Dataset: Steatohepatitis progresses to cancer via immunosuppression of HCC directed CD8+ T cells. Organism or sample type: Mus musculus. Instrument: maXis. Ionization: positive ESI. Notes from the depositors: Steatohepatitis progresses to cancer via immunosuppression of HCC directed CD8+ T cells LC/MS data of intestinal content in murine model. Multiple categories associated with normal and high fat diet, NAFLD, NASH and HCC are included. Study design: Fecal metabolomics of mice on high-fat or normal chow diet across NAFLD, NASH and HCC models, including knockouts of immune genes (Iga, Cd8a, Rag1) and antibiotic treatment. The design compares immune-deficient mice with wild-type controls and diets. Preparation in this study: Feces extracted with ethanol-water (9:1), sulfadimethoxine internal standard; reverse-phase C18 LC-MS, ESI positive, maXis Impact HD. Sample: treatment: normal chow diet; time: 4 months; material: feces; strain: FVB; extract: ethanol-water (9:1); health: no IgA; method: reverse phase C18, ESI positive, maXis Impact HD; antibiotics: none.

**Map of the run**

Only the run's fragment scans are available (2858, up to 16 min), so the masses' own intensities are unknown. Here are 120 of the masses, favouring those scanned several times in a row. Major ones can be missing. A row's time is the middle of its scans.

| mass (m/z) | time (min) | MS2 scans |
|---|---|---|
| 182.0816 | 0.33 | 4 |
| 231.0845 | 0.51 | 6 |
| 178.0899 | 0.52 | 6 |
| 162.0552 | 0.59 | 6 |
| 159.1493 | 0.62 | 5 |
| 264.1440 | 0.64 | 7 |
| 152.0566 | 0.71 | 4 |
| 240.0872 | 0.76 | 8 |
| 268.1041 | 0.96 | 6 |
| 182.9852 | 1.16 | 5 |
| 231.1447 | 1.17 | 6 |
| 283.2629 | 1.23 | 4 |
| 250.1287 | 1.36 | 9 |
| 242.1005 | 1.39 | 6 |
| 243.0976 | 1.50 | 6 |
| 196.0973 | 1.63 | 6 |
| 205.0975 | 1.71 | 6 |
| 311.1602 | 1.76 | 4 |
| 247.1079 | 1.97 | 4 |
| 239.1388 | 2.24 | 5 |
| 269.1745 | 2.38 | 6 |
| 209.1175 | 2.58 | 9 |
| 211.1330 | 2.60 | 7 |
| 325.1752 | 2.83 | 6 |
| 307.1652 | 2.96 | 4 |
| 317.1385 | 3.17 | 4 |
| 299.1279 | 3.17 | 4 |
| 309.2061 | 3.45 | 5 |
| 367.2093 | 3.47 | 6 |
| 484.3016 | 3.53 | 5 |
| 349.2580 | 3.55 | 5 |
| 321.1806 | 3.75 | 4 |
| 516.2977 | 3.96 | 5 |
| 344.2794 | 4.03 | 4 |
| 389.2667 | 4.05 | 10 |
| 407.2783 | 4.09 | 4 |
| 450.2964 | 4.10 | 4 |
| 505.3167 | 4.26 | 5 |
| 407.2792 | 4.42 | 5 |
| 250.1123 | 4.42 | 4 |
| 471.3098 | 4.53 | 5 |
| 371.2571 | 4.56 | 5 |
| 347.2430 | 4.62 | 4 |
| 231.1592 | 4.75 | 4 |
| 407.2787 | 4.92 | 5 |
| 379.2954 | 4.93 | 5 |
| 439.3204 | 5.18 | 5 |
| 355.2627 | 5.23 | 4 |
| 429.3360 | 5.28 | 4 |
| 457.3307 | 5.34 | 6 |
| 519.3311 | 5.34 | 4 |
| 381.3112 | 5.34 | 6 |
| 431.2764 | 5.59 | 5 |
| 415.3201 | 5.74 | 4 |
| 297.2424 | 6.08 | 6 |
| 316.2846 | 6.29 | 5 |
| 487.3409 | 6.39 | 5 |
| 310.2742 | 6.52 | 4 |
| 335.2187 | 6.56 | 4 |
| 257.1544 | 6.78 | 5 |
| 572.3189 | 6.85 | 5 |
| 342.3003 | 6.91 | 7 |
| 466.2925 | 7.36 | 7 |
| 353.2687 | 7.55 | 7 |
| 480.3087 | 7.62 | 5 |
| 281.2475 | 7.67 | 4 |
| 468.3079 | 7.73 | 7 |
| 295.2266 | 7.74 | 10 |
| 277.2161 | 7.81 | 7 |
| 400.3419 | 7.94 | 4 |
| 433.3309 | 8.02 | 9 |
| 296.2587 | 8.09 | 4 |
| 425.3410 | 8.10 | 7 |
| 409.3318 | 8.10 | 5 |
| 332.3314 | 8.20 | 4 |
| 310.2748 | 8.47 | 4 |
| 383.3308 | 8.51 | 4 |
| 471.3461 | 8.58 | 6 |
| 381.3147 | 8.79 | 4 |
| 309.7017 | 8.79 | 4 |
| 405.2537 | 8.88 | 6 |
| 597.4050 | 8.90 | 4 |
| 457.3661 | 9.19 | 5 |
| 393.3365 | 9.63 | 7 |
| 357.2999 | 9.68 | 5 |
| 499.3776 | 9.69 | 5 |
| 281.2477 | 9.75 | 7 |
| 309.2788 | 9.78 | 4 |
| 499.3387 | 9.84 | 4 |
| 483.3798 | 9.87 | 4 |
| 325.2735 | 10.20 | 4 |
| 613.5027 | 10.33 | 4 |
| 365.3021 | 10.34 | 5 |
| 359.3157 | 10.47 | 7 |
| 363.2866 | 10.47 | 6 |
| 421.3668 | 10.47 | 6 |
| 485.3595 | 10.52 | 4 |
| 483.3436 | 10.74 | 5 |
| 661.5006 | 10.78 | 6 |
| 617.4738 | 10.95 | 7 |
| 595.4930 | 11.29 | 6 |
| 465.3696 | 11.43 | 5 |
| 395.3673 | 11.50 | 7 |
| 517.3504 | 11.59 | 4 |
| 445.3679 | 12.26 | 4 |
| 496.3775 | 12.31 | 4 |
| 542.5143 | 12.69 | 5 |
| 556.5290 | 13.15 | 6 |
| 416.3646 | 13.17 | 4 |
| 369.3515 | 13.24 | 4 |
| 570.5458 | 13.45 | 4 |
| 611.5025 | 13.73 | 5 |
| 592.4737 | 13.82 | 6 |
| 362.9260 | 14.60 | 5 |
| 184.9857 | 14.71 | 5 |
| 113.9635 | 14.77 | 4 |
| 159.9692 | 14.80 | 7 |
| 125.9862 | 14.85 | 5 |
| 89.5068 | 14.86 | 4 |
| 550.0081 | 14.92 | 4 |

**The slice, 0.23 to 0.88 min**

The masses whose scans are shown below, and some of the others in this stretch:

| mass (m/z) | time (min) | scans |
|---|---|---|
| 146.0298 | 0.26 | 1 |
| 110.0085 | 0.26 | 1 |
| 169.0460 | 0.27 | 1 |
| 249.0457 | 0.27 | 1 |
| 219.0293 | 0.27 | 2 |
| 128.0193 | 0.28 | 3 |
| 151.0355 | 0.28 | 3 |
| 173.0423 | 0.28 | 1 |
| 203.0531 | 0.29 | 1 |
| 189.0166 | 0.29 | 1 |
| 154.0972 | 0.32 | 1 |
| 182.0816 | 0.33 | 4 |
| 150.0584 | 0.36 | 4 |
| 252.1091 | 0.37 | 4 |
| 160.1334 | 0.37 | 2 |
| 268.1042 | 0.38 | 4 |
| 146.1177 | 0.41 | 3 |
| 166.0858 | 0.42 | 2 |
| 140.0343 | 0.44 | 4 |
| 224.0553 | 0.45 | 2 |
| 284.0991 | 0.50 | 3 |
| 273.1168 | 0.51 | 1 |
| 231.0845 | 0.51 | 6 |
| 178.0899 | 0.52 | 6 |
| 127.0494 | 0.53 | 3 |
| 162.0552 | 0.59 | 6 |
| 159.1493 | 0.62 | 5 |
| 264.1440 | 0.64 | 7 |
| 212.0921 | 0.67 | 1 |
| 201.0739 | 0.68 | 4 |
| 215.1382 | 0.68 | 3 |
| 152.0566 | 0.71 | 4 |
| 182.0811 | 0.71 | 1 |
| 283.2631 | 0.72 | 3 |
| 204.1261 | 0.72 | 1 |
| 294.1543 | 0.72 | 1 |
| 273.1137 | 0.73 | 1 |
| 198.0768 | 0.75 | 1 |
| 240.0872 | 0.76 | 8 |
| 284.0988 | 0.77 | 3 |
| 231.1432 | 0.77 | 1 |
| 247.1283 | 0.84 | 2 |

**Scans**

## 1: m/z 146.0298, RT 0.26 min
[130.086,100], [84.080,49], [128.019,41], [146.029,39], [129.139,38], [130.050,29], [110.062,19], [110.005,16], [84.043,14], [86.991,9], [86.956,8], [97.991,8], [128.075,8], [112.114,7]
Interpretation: Losses from the precursor: H2O to 128.019.

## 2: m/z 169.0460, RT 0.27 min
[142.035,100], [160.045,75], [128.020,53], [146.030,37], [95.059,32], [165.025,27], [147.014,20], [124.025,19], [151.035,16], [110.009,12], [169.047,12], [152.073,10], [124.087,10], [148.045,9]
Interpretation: Losses from the precursor: H2O to 151.035, HCN to 142.035, CH3NO to 124.025.

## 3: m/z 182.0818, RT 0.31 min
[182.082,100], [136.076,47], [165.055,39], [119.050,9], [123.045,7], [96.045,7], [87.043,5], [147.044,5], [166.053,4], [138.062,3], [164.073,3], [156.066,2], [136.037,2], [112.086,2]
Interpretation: Tentative: Tyrosine (C9H11NO3, [M+H]+), NC(Cc1ccc(O)cc1)C(=O)O, or a close isomer.
Peak formulas, by exact mass:
- 182.082: precursor
- 165.055: C9H9O3+ (loss of NH3)
- 147.044: C9H7O2+ (loss of H2O + NH3)
- 136.076: C8H10NO+ (loss of CH2O2)
- 123.045: C7H7O2+ (loss of C2H5NO)
- 119.050: C8H7O+ (loss of CH5NO2)

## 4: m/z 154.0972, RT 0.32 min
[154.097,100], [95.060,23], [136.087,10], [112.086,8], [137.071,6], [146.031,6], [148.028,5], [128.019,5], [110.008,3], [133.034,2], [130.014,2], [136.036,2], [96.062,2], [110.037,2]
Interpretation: Likely formula C7H11N3O ([M+H]+, ion C7H12N3O+). Estimated probability 0.97.
Peak formulas, by exact mass:
- 154.097: precursor
- 137.071: C7H9N2O+ (loss of NH3)
- 136.087: C7H10N3+ (loss of H2O)
- 112.086: C5H10N3+ (loss of C2H2O)
- 95.060: C5H7N2+ (loss of C2H5NO)
Possible structures for C7H11N3O [M+H]+ (probability):
- N-Acetylhistamine, CC(=O)NCCc1c[nH]cn1, p=36%
- none of these, p=64%

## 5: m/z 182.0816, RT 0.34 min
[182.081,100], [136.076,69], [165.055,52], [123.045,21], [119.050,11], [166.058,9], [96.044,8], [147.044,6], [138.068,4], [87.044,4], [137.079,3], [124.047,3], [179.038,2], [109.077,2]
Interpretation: Level 3: C9H11NO3 | [M+H]+ | Tyrosine or isomer | NC(Cc1ccc(O)cc1)C(=O)O.
Peak formulas, by exact mass:
- 182.081: precursor
- 165.055: C9H9O3+ (loss of NH3)
- 147.044: C9H7O2+ (loss of H2O + NH3)
- 136.076: C8H10NO+ (loss of CH2O2)
- 123.045: C7H7O2+ (loss of C2H5NO)

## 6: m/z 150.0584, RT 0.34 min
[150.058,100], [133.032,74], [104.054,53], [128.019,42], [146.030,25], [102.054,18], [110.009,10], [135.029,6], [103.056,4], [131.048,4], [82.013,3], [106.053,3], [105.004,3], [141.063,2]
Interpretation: [M+H]+ of C5H11NO2S: Methionine, CSCCC(N)C(=O)O. Estimated probability 0.91.
Peak formulas, by exact mass:
- 150.058: precursor
- 133.032: C5H9O2S+ (loss of NH3)
- 104.054: C4H10NS+ (loss of CH2O2)
Possible structures for C5H11NO2S [M+H]+ (probability):
- Methionine, CSCCC(N)C(=O)O, p=91%
- none of these, p=9%

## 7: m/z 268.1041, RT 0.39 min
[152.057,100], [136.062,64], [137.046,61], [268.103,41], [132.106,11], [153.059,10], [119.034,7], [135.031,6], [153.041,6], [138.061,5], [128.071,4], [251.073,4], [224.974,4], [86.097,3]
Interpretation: Likely formula C10H13N5O4 ([M+H]+, ion C10H14N5O4+). Estimated probability 0.95.
Peak formulas, by exact mass:
- 268.103: precursor
- 153.041: C5H5N4O2+
- 152.057: C5H6N5O+
- 137.046: C5H5N4O+
- 136.062: C5H6N5+
- 135.031: C5H3N4O+
- 128.071: C6H10NO2+
Possible structures for C10H13N5O4 [M+H]+ (probability):
- 2'-Deoxyguanosine, N=c1nc(O)c2ncn(C3CC(O)C(CO)O3)c2[nH]1, p=14%
- none of these, p=86%

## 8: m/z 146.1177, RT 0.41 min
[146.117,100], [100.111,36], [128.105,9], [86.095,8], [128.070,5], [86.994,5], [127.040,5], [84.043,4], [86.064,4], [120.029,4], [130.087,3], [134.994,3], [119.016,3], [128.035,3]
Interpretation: Ion formula C7H16NO2+; adduct and structure open. Estimated probability 0.98.
Peak formulas, by exact mass:
- 146.117: precursor
- 130.087: C6H12NO2+ (loss of CH4)
- 100.111: C6H14N+ (loss of CH2O2)
- 84.043: C4H6NO+

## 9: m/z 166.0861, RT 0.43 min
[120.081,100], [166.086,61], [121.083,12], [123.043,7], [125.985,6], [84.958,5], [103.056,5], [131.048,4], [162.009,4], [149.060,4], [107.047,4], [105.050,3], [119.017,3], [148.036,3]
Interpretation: Ion formula C9H12NO2+; adduct and structure open. Estimated probability 1.00.
Peak formulas, by exact mass:
- 166.086: precursor
- 131.048: C9H7O+ (loss of H2O + NH3)
- 120.081: C8H10N+ (loss of CH2O2)
Possible structures (probability):
- Cinnamic acid, O=C(O)C=Cc1ccccc1 as [M+NH4]+, p=25%
- Phenylalanine, NC(Cc1ccccc1)C(=O)O as [M+H]+, p=11%
- none of these, p=64%

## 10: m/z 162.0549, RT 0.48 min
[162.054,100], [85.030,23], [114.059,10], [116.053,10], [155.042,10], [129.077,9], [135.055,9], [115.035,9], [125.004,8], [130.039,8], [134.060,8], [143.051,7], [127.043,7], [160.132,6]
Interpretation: Likely formula C9H7NO2 ([M+H]+, ion C9H8NO2+).

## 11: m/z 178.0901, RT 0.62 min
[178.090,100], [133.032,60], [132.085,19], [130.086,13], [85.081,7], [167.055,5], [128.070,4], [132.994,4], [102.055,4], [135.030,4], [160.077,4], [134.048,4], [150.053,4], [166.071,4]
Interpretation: Likely formula C7H15NO2S ([M+H]+, ion C7H16NO2S+). Estimated probability 0.84.
Peak formulas, by exact mass:
- 178.090: precursor
- 133.032: C5H9O2S+ (loss of C2H7N)
- 132.085: C6H14NS+ (loss of CH2O2)
- 130.086: C6H12NO2+ (loss of CH4S)
- 128.070: C6H10NO2+
- 102.055: C4H8NO2+ (loss of C3H8S)
Possible structures for C7H15NO2S [M+H]+ (probability):
- 2-(ethylamino)-4-methylsulfanylbutanoic acid, CCNC(CCSC)C(=O)O, p=15%
- none of these, p=85%

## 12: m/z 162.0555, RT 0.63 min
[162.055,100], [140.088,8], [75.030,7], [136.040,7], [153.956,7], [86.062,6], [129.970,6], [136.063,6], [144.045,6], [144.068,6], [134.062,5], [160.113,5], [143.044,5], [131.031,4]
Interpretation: Ion formula probably C9H8NO2+. A better scan would help confirm this.

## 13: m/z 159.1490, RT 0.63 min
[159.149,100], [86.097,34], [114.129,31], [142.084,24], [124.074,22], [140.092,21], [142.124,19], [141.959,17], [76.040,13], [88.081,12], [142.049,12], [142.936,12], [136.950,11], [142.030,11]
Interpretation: Likely formula C8H18N2O ([M+H]+, ion C8H19N2O+).

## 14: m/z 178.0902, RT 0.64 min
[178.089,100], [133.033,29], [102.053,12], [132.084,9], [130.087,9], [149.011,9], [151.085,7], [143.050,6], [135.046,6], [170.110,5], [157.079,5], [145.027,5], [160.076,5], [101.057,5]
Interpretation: Ion formula probably C7H16NO2S+. A better scan would help confirm this.

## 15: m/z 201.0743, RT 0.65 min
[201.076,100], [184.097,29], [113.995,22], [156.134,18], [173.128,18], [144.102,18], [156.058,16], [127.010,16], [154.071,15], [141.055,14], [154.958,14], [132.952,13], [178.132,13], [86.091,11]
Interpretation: Not annotated.

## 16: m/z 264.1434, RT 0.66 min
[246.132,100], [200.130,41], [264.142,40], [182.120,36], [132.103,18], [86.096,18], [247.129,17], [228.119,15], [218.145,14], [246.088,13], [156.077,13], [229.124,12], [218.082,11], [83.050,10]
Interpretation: Ion formula C11H22NO6+; adduct and structure open. A better scan would help confirm this.

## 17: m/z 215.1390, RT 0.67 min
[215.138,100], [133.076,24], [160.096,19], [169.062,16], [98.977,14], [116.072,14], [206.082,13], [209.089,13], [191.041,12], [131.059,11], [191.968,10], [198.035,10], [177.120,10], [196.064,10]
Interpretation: Ion formula probably C10H19N2O3+.

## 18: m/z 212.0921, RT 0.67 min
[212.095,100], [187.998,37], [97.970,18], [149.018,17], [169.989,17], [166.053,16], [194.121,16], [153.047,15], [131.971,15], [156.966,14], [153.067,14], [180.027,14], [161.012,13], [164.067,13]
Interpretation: No confident match or formula.

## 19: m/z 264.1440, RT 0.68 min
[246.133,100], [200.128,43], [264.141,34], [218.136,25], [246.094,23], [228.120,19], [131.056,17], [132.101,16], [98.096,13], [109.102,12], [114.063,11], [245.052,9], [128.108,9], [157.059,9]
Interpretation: Likely formula C11H21NO6 ([M+H]+, ion C11H22NO6+). Estimated probability 0.75.
Peak formulas, by exact mass:
- 246.133: C11H20NO5+ (loss of H2O)
- 200.128: C10H18NO3+ (loss of CH2O2 + H2O)
- 132.101: C6H14NO2+
- 109.102: C8H13+
- 98.096: C6H12N+

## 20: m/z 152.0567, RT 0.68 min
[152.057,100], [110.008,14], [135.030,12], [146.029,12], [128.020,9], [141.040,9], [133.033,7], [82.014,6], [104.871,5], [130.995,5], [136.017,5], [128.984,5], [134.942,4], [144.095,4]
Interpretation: Ion formula probably C5H6N5O+.

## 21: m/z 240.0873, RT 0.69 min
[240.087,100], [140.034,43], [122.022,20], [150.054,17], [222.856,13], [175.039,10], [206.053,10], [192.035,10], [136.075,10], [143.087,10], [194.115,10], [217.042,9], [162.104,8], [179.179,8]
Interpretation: Ion formula probably C11H14NO5+. A better scan would help confirm this.

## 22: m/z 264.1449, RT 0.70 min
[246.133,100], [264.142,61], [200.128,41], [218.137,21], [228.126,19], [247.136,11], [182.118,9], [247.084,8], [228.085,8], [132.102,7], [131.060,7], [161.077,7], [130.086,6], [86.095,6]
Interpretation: Formula candidates: C11H22NO6+, score 0.73. Top candidate: [M+H]+ of C11H21NO6. Under C11H22NO6+: assigned ions: 246.133 C11H20NO5+, 200.128 C10H18NO3+, 182.118 C10H16NO2+, 132.102 C6H14NO2+, 130.086 C6H12NO2+. Losses from the precursor: H2O to 246.133, CH2O2 + H2O to 200.128.

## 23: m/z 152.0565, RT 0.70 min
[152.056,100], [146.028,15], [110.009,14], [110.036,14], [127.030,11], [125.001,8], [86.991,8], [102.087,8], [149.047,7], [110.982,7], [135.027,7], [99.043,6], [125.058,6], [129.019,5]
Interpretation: Ion formula C5H6N5O+; adduct and structure open. A better scan would help confirm this.

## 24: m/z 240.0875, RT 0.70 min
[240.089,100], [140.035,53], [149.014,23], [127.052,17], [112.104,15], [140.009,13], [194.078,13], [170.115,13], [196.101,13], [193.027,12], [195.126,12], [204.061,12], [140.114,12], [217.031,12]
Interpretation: Unassigned.

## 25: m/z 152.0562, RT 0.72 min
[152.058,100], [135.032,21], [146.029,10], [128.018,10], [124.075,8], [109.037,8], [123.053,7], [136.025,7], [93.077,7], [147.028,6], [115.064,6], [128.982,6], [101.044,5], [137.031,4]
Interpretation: Ion formula C5H6N5O+; adduct and structure open. A better scan would help confirm this.

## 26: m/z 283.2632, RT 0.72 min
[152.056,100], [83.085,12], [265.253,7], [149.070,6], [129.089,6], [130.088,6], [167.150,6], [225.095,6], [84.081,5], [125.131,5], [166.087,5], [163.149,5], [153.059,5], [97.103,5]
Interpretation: Ion formula probably C18H35O2+. Much of the strong signal is not assigned to this ion.

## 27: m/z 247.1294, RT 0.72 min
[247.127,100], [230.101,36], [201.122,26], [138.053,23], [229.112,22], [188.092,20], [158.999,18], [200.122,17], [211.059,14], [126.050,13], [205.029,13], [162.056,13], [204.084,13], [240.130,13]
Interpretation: Ion formula C10H19N2O5+; adduct and structure open. A better scan would help confirm this.

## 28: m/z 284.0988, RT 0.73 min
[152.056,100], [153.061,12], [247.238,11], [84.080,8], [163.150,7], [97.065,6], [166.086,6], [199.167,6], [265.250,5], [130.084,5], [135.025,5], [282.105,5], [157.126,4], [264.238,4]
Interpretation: Likely formula C10H13N5O5 ([M+H]+, ion C10H14N5O5+). Estimated probability 0.72.
Peak formulas, by exact mass:
- 152.056: C5H6N5O+
- 97.065: C6H9O+
- 84.080: C5H10N+
Possible structures for C10H13N5O5 [M+H]+ (probability):
- Crotonoside, Nc1nc(O)nc2c1ncn2C1OC(CO)C(O)C1O, p=10%
- none of these, p=90%

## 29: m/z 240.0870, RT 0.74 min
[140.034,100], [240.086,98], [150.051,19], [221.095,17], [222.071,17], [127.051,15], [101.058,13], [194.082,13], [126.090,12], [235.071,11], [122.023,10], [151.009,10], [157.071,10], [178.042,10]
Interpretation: Likely formula C11H13NO5 ([M+H]+, ion C11H14NO5+). Estimated probability 0.78.
Peak formulas, by exact mass:
- 240.086: precursor
- 194.082: C10H12NO3+ (loss of CH2O2)
- 140.034: C6H6NO3+
- 122.023: C6H4NO2+

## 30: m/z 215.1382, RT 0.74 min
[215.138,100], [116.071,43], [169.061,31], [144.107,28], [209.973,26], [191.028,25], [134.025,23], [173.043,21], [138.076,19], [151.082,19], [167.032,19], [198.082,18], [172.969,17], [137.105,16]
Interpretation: Ion formula probably C10H19N2O3+. A better scan would help confirm this. Much of the strong signal is not assigned to this ion.

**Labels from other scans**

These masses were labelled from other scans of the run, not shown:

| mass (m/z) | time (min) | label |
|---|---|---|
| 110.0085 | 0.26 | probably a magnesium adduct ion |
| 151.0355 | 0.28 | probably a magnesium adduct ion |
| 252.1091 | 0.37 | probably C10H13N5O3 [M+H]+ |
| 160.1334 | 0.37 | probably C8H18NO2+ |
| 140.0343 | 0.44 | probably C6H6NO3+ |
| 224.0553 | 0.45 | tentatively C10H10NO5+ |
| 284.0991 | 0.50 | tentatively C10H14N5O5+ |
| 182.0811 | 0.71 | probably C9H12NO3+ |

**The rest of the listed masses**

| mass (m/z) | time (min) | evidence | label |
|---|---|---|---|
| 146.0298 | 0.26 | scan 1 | not assigned |
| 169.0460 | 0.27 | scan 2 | not assigned |
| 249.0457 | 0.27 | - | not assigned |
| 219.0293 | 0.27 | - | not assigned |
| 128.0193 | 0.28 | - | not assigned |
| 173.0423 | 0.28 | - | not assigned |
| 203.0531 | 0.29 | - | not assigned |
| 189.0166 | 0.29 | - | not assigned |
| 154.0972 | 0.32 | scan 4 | probably C7H11N3O [M+H]+ |
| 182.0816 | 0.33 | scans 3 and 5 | tentatively Tyrosine or an isomer, C9H11NO3 [M+H]+ |
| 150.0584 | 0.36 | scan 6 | Methionine, C5H11NO2S [M+H]+ |
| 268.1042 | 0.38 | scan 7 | probably C10H13N5O4 [M+H]+ |
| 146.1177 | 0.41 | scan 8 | C7H16NO2+ |
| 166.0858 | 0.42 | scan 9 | C9H12NO2+ |
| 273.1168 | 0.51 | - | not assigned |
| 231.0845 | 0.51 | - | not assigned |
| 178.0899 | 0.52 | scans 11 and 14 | probably C7H15NO2S [M+H]+ |
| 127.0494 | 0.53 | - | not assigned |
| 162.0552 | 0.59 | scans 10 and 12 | probably C9H7NO2 [M+H]+ |
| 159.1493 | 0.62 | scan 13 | probably C8H18N2O [M+H]+ |
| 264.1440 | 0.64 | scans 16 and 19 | probably C11H21NO6 [M+H]+ |
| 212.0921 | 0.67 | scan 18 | not assigned |
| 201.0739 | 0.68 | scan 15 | not assigned |
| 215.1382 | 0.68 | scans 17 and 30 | tentatively C10H19N2O3+ |
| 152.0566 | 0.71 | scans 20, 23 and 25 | tentatively C5H6N5O+ |
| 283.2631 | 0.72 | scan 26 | tentatively C18H35O2+ (the spectrum may be mixed) |
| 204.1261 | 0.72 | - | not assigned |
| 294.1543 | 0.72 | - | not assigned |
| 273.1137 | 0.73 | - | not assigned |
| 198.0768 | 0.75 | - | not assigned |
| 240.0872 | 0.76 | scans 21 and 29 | probably C11H13NO5 [M+H]+ |
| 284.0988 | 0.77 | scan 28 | probably C10H13N5O5 [M+H]+ |
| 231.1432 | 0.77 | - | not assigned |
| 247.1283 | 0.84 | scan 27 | probably C10H19N2O5+ |